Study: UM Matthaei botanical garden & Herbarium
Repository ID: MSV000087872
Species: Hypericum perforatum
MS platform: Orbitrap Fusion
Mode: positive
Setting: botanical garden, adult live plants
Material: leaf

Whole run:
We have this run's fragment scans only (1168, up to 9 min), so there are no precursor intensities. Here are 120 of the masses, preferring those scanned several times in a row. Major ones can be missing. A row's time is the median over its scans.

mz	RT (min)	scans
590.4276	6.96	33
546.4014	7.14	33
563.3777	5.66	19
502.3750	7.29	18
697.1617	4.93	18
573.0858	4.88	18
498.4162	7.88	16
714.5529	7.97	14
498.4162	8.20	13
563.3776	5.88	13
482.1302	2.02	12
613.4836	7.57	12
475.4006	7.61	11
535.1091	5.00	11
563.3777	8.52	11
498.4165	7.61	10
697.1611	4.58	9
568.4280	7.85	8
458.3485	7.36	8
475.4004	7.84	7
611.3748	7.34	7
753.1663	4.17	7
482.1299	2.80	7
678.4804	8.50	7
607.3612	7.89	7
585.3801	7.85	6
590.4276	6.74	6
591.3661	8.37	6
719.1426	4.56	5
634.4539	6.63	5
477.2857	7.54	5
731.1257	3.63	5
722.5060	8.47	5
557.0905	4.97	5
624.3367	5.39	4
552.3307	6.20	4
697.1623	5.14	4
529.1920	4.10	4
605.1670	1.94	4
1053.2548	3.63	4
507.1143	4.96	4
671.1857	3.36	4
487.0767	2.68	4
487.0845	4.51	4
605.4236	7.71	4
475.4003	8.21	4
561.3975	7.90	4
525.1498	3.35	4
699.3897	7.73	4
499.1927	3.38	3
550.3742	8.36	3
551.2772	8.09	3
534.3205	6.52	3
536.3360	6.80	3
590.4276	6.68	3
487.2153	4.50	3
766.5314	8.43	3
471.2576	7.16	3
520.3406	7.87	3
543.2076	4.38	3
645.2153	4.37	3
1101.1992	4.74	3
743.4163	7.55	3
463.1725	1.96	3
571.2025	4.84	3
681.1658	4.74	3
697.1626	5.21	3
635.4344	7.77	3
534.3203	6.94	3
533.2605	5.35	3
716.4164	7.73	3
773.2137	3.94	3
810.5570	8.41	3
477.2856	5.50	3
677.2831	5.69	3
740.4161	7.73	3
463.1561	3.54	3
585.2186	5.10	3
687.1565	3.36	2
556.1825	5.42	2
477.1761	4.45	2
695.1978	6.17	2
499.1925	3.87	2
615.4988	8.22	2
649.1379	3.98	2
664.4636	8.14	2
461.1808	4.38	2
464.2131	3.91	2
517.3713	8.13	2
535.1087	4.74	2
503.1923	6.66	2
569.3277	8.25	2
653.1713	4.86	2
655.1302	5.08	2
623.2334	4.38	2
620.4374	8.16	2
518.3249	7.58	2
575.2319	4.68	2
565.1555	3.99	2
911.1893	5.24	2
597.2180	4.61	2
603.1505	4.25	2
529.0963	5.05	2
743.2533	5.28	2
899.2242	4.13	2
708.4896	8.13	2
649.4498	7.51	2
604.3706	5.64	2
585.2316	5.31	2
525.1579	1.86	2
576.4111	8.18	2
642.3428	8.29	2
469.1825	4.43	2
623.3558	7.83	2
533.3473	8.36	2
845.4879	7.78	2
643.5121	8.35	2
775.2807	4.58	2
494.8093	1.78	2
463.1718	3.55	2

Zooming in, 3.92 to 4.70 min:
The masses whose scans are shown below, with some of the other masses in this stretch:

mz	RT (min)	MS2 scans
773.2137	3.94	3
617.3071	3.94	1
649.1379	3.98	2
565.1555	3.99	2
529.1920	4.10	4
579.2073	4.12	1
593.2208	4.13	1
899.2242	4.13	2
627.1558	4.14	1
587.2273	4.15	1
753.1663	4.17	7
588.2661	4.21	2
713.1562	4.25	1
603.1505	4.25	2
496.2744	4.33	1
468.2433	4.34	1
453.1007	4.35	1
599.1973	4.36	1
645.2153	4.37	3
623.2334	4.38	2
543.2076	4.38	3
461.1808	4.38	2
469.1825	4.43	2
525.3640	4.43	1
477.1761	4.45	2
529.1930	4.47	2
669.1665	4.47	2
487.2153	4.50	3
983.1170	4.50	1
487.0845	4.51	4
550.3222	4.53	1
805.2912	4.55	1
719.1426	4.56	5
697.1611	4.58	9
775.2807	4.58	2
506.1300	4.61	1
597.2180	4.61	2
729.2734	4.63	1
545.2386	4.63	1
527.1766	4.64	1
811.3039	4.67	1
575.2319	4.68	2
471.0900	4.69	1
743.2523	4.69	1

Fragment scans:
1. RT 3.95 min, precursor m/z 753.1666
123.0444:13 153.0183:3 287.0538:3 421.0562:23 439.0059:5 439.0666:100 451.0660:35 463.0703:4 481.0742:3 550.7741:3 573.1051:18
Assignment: Ion C36H33O18+, likely [M+H]+ of C36H32O18; structure open. Estimated probability 0.88.
Peak formulas, by exact mass:
573.1051 C30H21O12+ loss of C6H12O6
439.0666 C22H15O10+
421.0562 C22H13O9+
123.0444 C7H7O2+

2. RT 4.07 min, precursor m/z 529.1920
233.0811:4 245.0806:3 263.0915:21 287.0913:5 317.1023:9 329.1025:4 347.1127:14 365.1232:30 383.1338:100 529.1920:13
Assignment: Ion C24H33O13+, likely [M+H]+ of C24H32O13; structure open.

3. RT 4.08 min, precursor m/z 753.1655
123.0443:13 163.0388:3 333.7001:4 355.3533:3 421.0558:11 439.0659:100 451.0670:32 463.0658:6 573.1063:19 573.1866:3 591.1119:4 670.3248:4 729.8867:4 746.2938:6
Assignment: Ion C36H33O18+, likely [M+H]+ of C36H32O18; structure open.

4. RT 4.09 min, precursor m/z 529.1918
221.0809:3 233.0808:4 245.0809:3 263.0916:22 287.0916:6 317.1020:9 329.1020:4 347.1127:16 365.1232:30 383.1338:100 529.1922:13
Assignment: Ion C24H33O13+, likely [M+H]+ of C24H32O13; structure open.

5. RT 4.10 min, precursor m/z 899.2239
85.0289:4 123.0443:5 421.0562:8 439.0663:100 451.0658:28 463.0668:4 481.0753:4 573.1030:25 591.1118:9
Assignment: Ion C42H43O22+, likely [M+H]+ of C42H42O22; structure open. Estimated probability 0.81. Likely class: Flavonoids.
Peak formulas, by exact mass:
439.0663 C22H15O10+
421.0562 C22H13O9+
123.0443 C7H7O2+
85.0289 C4H5O2+

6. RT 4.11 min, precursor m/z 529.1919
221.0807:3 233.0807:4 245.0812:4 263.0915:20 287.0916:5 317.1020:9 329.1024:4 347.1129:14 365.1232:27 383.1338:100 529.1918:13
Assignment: Ion C24H33O13+, likely [M+H]+ of C24H32O13; structure open.

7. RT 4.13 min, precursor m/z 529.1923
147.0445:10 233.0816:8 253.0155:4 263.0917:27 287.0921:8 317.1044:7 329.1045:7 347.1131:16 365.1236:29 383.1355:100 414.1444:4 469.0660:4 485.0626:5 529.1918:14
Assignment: Ion C24H33O13+, likely [M+H]+ of C24H32O13; structure open. Estimated probability 0.98. Likely class: Organooxygen compounds.
Peak formulas, by exact mass:
529.1918 precursor
383.1355 C18H23O9+ loss of C6H10O4
365.1236 C18H21O8+ loss of C6H12O5
347.1131 C18H19O7+ loss of C6H14O6
317.1044 C17H17O6+
287.0921 C16H15O5+
263.0917 C14H15O5+
233.0816 C13H13O4+
147.0445 C9H7O2+

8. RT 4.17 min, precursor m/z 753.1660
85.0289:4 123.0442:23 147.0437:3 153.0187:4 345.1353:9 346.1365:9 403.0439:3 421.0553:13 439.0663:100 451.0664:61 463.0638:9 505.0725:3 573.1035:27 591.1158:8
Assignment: Ion C36H33O18+, likely [M+H]+ of C36H32O18; structure open. Estimated probability 0.88.
Peak formulas, by exact mass:
591.1158 C30H23O13+ loss of C6H10O5
573.1035 C30H21O12+ loss of C6H12O6
451.0664 C23H15O10+
439.0663 C22H15O10+
345.1353 C19H21O6+
153.0187 C7H5O4+
123.0442 C7H7O2+
85.0289 C4H5O2+

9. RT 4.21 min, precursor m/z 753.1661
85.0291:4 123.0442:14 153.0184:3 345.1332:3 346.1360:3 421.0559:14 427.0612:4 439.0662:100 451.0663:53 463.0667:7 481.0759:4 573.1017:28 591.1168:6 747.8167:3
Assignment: Ion C36H33O18+, likely [M+H]+ of C36H32O18; structure open. Estimated probability 0.88.
Peak formulas, by exact mass:
591.1168 C30H23O13+ loss of C6H10O5
463.0667 C24H15O10+
451.0663 C23H15O10+
439.0662 C22H15O10+
421.0559 C22H13O9+
123.0442 C7H7O2+
85.0291 C4H5O2+

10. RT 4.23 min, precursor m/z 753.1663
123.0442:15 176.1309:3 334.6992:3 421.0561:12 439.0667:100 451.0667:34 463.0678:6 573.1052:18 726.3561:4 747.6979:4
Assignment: Ion C36H33O18+, likely [M+H]+ of C36H32O18; structure open. Estimated probability 0.88.
Peak formulas, by exact mass:
573.1052 C30H21O12+ loss of C6H12O6
463.0678 C24H15O10+
451.0667 C23H15O10+
439.0667 C22H15O10+
421.0561 C22H13O9+
123.0442 C7H7O2+

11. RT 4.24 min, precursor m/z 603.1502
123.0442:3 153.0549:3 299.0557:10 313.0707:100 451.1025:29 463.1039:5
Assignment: Ion formula C32H27O12+; adduct and structure open.

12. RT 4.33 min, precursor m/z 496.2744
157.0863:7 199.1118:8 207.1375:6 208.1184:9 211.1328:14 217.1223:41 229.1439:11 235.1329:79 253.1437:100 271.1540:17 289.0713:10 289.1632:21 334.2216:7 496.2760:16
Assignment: Ion C22H42NO11+, likely [M+NH4]+ of C22H38O11; structure open.

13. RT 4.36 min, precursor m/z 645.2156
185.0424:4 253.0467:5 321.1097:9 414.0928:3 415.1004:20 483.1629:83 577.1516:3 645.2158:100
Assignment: Ion C30H38NaO14+, likely [M+Na]+ of C30H38O14; structure open. Estimated probability 0.99. Likely class: Organooxygen compounds.
Peak formulas, by exact mass:
645.2158 precursor
483.1629 C24H28NaO9+ loss of C6H10O5
415.1004 C19H20NaO9+
185.0424 C6H10NaO5+

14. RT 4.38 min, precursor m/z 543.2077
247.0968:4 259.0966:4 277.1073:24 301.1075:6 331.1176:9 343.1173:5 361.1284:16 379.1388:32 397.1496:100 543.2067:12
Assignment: Ion C25H35O13+, likely [M+H]+ of C25H34O13; structure open. Estimated probability 0.99.
Peak formulas, by exact mass:
543.2067 precursor
397.1496 C19H25O9+ loss of C6H10O4
361.1284 C19H21O7+ loss of C6H14O6
301.1075 C17H17O5+
277.1073 C15H17O5+
247.0968 C14H15O4+

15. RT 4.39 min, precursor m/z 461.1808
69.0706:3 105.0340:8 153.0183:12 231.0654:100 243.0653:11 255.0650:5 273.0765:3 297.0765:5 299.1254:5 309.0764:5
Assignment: Ion C24H29O9+, likely [M+H]+ of C24H28O9; structure open. Estimated probability 0.99. Likely class: Organooxygen compounds.
Peak formulas, by exact mass:
297.0765 C17H13O5+ loss of C7H16O4
231.0654 C13H11O4+
153.0183 C7H5O4+
105.0340 C7H5O+

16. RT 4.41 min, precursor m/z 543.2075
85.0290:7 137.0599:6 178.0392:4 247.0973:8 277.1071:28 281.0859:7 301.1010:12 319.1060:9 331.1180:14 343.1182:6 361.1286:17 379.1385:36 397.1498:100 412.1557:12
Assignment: Ion C25H35O13+, likely [M+H]+ of C25H34O13; structure open. Estimated probability 0.97.
Peak formulas, by exact mass:
397.1498 C19H25O9+ loss of C6H10O4
361.1286 C19H21O7+ loss of C6H14O6
331.1180 C18H19O6+
247.0973 C14H15O4+
137.0599 C8H9O2+
85.0290 C4H5O2+

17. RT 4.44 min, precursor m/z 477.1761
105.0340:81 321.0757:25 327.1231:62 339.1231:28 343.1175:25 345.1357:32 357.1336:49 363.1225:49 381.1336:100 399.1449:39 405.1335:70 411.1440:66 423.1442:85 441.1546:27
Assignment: Ion C24H29O10+, likely [M+H]+ of C24H28O10; structure open. Estimated probability 0.87.
Peak formulas, by exact mass:
423.1442 C24H23O7+ loss of 3 H2O
405.1335 C24H21O6+
399.1449 C22H23O7+ loss of C2H6O3
381.1336 C22H21O6+
357.1336 C20H21O6+ loss of C4H8O4
345.1357 C19H21O6+ loss of C5H8O4
339.1231 C20H19O5+ loss of C4H10O5
327.1231 C19H19O5+ loss of C5H10O5
105.0340 C7H5O+

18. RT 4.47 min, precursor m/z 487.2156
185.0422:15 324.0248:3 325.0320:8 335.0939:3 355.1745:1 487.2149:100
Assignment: Ion formula probably C21H36NaO11+. A better scan would help confirm this. Estimated probability 0.89.
Peak formulas, by exact mass:
487.2149 precursor
355.1745 C16H28NaO7+ loss of C5H8O4
185.0422 C6H10NaO5+
Ranked candidates for C21H36O11 [M+Na]+:
C=CC(C)(CCC=C(C)CO)OC1OC(COC2OCC(O)C(O)C2O)C(O)C(O)C1O, p=0.11
C=CC(C)(CCC=C(C)CO)OC1OC(COC2OCC(O)(CO)C2O)C(O)C(O)C1O, p=0.03
something else, p=0.86

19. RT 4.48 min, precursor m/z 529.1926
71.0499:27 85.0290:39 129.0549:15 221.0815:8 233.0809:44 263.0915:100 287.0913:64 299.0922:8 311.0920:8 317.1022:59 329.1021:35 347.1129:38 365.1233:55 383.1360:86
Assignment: Ion C24H33O13+, likely [M+H]+ of C24H32O13; structure open. Estimated probability 0.99. Likely class: Organooxygen compounds.
Peak formulas, by exact mass:
383.1360 C18H23O9+ loss of C6H10O4
365.1233 C18H21O8+ loss of C6H12O5
347.1129 C18H19O7+ loss of C6H14O6
317.1022 C17H17O6+
233.0809 C13H13O4+
221.0815 C12H13O4+
129.0549 C6H9O3+
85.0290 C4H5O2+
71.0499 C4H7O+

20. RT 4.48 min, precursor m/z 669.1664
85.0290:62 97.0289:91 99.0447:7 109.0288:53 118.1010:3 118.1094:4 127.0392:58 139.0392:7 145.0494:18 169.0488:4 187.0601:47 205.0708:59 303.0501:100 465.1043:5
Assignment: Ion C29H33O18+, likely [M+H]+ of C29H32O18; structure open. Estimated probability 0.99. Likely class: Flavonoids.
Peak formulas, by exact mass:
465.1043 C21H21O12+
303.0501 C15H11O7+
205.0708 C8H13O6+
187.0601 C8H11O5+
145.0494 C6H9O4+
139.0392 C7H7O3+
127.0392 C6H7O3+
109.0288 C6H5O2+
99.0447 C5H7O2+
97.0289 C5H5O2+
85.0290 C4H5O2+

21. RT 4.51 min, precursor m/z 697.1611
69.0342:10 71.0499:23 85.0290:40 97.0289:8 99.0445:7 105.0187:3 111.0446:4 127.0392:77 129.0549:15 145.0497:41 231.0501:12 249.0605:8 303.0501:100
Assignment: Ion formula C30H33O19+; adduct and structure open. Estimated probability 1.00. Likely class: Flavonoids.
Peak formulas, by exact mass:
303.0501 C15H11O7+
231.0501 C9H11O7+
145.0497 C6H9O4+
129.0549 C6H9O3+
127.0392 C6H7O3+
111.0446 C6H7O2+
99.0445 C5H7O2+
97.0289 C5H5O2+
85.0290 C4H5O2+
71.0499 C4H7O+
69.0342 C4H5O+

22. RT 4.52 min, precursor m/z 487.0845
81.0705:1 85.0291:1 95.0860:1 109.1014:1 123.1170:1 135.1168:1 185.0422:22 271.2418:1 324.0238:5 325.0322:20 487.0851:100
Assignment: [M+Na]+ of C21H20O12; a weak lead is Hyperoside, O=c1c(OC2OC(CO)C(O)C(O)C2O)c(-c2ccc(O)c(O)c2)oc2cc(O)cc(O)c12 or something close to it. Estimated probability 0.64. Likely class: Flavonoids.
Peak formulas, by exact mass:
487.0851 precursor
325.0322 C15H10NaO7+ loss of C6H10O5
185.0422 C6H10NaO5+
135.1168 C10H15+
109.1014 C8H13+
95.0860 C7H11+
81.0705 C6H9+

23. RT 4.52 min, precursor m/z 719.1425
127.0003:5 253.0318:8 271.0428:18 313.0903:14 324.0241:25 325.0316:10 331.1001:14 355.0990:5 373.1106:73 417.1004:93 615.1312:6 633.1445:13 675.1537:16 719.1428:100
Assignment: Ion C30H32NaO19+, likely [M+Na]+ of C30H32O19; structure open. Estimated probability 0.99. Likely class: Flavonoids.
Peak formulas, by exact mass:
719.1428 precursor
675.1537 C29H32NaO17+ loss of CO2
633.1445 C27H30NaO16+ loss of C3H2O3
417.1004 C24H17O7+
355.0990 C23H15O4+
313.0903 C12H18NaO8+
271.0428 C9H12NaO8+
127.0003 C3H4NaO4+
Ranked candidates for C30H32O19 [M+Na]+:
Quercetin 3-(6''-malonylneohesperidoside), CC1OC(OC2C(Oc3c(-c4ccc(O)c(O)c4)oc4cc(O)cc(O)c4c3=O)OC(COC(=O)CC(=O)O)C(O)C2O)C(O)C(O)C1O, p=0.49
CC1OC(OCC2OC(Oc3c(-c4ccc(O)c(O)c4)oc4cc(O)cc(O)c4c3=O)C(O)C(OC(=O)CC(=O)O)C2O)C(O)C(O)C1O, p=0.19
something else, p=0.32

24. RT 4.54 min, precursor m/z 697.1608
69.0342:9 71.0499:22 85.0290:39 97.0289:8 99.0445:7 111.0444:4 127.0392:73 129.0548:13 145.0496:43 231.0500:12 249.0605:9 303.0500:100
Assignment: Elutes with scan 23, and together they fit one molecule, C30H32O19, as [M+Na]+ there and [M+H]+ here. So this ion is probably C30H33O19+.
Peak formulas, by exact mass:
145.0496 C6H9O4+
129.0548 C6H9O3+
127.0392 C6H7O3+
111.0444 C6H7O2+
99.0445 C5H7O2+
97.0289 C5H5O2+
85.0290 C4H5O2+
71.0499 C4H7O+
69.0342 C4H5O+

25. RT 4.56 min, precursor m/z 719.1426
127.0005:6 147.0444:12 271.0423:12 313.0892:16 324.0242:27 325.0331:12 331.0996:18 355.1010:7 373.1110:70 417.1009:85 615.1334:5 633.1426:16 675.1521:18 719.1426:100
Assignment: Ion C30H32NaO19+, likely [M+Na]+ of C30H32O19; structure open. Estimated probability 0.99. Likely class: Flavonoids.
Peak formulas, by exact mass:
719.1426 precursor
615.1334 C27H28NaO15+ loss of C3H4O4
417.1009 C15H22NaO12+
373.1110 C14H22NaO10+
355.1010 C14H20NaO9+
325.0331 C15H10NaO7+
147.0444 C9H7O2+
127.0005 C3H4NaO4+
Ranked candidates for C30H32O19 [M+Na]+:
Quercetin 3-(6''-malonylneohesperidoside), CC1OC(OC2C(Oc3c(-c4ccc(O)c(O)c4)oc4cc(O)cc(O)c4c3=O)OC(COC(=O)CC(=O)O)C(O)C2O)C(O)C(O)C1O, p=0.49
CC1OC(OCC2OC(Oc3c(-c4ccc(O)c(O)c4)oc4cc(O)cc(O)c4c3=O)C(O)C(OC(=O)CC(=O)O)C2O)C(O)C(O)C1O, p=0.19
something else, p=0.32

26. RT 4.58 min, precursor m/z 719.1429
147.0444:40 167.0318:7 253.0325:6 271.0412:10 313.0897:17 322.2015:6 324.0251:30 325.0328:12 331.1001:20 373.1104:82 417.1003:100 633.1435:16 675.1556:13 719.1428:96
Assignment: Ion C30H32NaO19+, likely [M+Na]+ of C30H32O19; structure open. Estimated probability 0.96. Likely class: Flavonoids.
Peak formulas, by exact mass:
719.1428 precursor
675.1556 C29H32NaO17+ loss of CO2
633.1435 C27H30NaO16+ loss of C3H2O3
417.1003 C24H17O7+
373.1104 C23H17O5+
325.0328 C15H10NaO7+
324.0251 C15H9NaO7+•
313.0897 C12H18NaO8+
253.0325 C9H10NaO7+
167.0318 C6H8NaO4+
147.0444 C9H7O2+
Ranked candidates for C30H32O19 [M+Na]+:
Quercetin 3-(6''-malonylneohesperidoside), CC1OC(OC2C(Oc3c(-c4ccc(O)c(O)c4)oc4cc(O)cc(O)c4c3=O)OC(COC(=O)CC(=O)O)C(O)C2O)C(O)C(O)C1O, p=0.49
CC1OC(OCC2OC(Oc3c(-c4ccc(O)c(O)c4)oc4cc(O)cc(O)c4c3=O)C(O)C(OC(=O)CC(=O)O)C2O)C(O)C(O)C1O, p=0.19
something else, p=0.32

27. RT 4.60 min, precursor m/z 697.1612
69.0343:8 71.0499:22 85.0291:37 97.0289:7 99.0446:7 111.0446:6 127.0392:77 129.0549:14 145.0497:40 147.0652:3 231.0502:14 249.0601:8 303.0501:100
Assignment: Comes out with scan 23, and together they fit one molecule, C30H32O19, as [M+Na]+ there and [M+H]+ here. That would make the ion C30H33O19+.
Peak formulas, by exact mass:
303.0501 C15H11O7+
231.0502 C9H11O7+
145.0497 C6H9O4+
129.0549 C6H9O3+
127.0392 C6H7O3+
111.0446 C6H7O2+
99.0446 C5H7O2+
97.0289 C5H5O2+
85.0291 C4H5O2+
71.0499 C4H7O+
69.0343 C4H5O+

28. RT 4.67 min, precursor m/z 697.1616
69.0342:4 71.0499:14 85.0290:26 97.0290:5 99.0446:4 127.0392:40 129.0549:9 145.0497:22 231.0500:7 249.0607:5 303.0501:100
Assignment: Elutes with scan 23, and the two masses fit one molecule, C30H32O19, as [M+Na]+ there and [M+H]+ here. That would make the ion C30H33O19+.
Peak formulas, by exact mass:
303.0501 C15H11O7+
249.0607 C9H13O8+
231.0500 C9H11O7+
145.0497 C6H9O4+
129.0549 C6H9O3+
127.0392 C6H7O3+
97.0290 C5H5O2+
85.0290 C4H5O2+
71.0499 C4H7O+
69.0342 C4H5O+

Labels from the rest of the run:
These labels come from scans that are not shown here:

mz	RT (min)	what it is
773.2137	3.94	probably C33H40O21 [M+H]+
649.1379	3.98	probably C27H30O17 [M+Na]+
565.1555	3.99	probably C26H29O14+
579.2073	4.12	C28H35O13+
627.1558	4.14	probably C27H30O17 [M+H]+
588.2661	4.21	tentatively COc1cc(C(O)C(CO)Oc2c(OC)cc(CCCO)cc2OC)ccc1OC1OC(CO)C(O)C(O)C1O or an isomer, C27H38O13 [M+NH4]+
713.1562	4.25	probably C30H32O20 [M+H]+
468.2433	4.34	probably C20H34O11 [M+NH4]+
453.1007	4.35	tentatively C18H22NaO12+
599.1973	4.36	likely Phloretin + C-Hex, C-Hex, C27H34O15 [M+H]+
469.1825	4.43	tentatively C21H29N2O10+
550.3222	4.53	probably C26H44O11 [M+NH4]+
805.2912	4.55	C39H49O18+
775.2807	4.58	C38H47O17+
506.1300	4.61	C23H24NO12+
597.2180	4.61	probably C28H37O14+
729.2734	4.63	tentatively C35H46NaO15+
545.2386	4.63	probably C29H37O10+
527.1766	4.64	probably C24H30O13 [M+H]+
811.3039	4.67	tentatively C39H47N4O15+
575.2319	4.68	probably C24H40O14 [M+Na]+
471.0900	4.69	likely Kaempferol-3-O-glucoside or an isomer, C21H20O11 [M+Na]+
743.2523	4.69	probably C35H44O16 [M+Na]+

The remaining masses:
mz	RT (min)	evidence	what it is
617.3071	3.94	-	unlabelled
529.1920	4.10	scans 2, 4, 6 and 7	probably C24H32O13 [M+H]+
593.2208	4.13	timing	probably [M+Na]+ of the molecule that gives 588.2661 (C27H38O13)
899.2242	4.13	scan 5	probably C42H42O22 [M+H]+
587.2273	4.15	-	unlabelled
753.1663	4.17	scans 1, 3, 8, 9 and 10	probably C36H32O18 [M+H]+
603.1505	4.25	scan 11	probably C32H27O12+
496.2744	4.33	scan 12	probably C22H38O11 [M+NH4]+
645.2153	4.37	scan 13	probably C30H38O14 [M+Na]+
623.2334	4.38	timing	probably [M+H]+ of the molecule that gives 645.2153 (C30H38O14)
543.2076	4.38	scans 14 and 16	probably C25H34O13 [M+H]+
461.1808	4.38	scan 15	probably C24H28O9 [M+H]+
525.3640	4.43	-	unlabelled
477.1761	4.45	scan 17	probably C24H28O10 [M+H]+
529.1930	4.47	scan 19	probably C24H32O13 [M+H]+
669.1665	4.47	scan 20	probably C29H32O18 [M+H]+
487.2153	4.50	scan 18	tentatively C21H36NaO11+
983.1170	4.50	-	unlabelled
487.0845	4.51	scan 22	tentatively Hyperoside or an isomer, C21H20O12 [M+Na]+
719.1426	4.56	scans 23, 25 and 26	probably C30H32O19 [M+Na]+
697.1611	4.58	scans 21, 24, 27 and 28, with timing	probably [M+H]+ of the molecule that gives 719.1426 (C30H32O19)

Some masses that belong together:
- At 4.21 min, 2 masses probably come from one molecule, tentatively COc1cc(C(O)C(CO)Oc2c(OC)cc(CCCO)cc2OC)ccc1OC1OC(CO)C(O)C(O)C1O or an isomer (C27H38O13): 588.2661 [M+NH4]+ and 593.2208 [M+Na]+.
- At 4.37 min, 2 masses probably come from one molecule, C30H38O14: 645.2153 [M+Na]+ and 623.2334 [M+H]+.
- At 4.56 min, 2 masses probably come from one molecule, C30H32O19: 719.1426 [M+Na]+ and 697.1611 [M+H]+.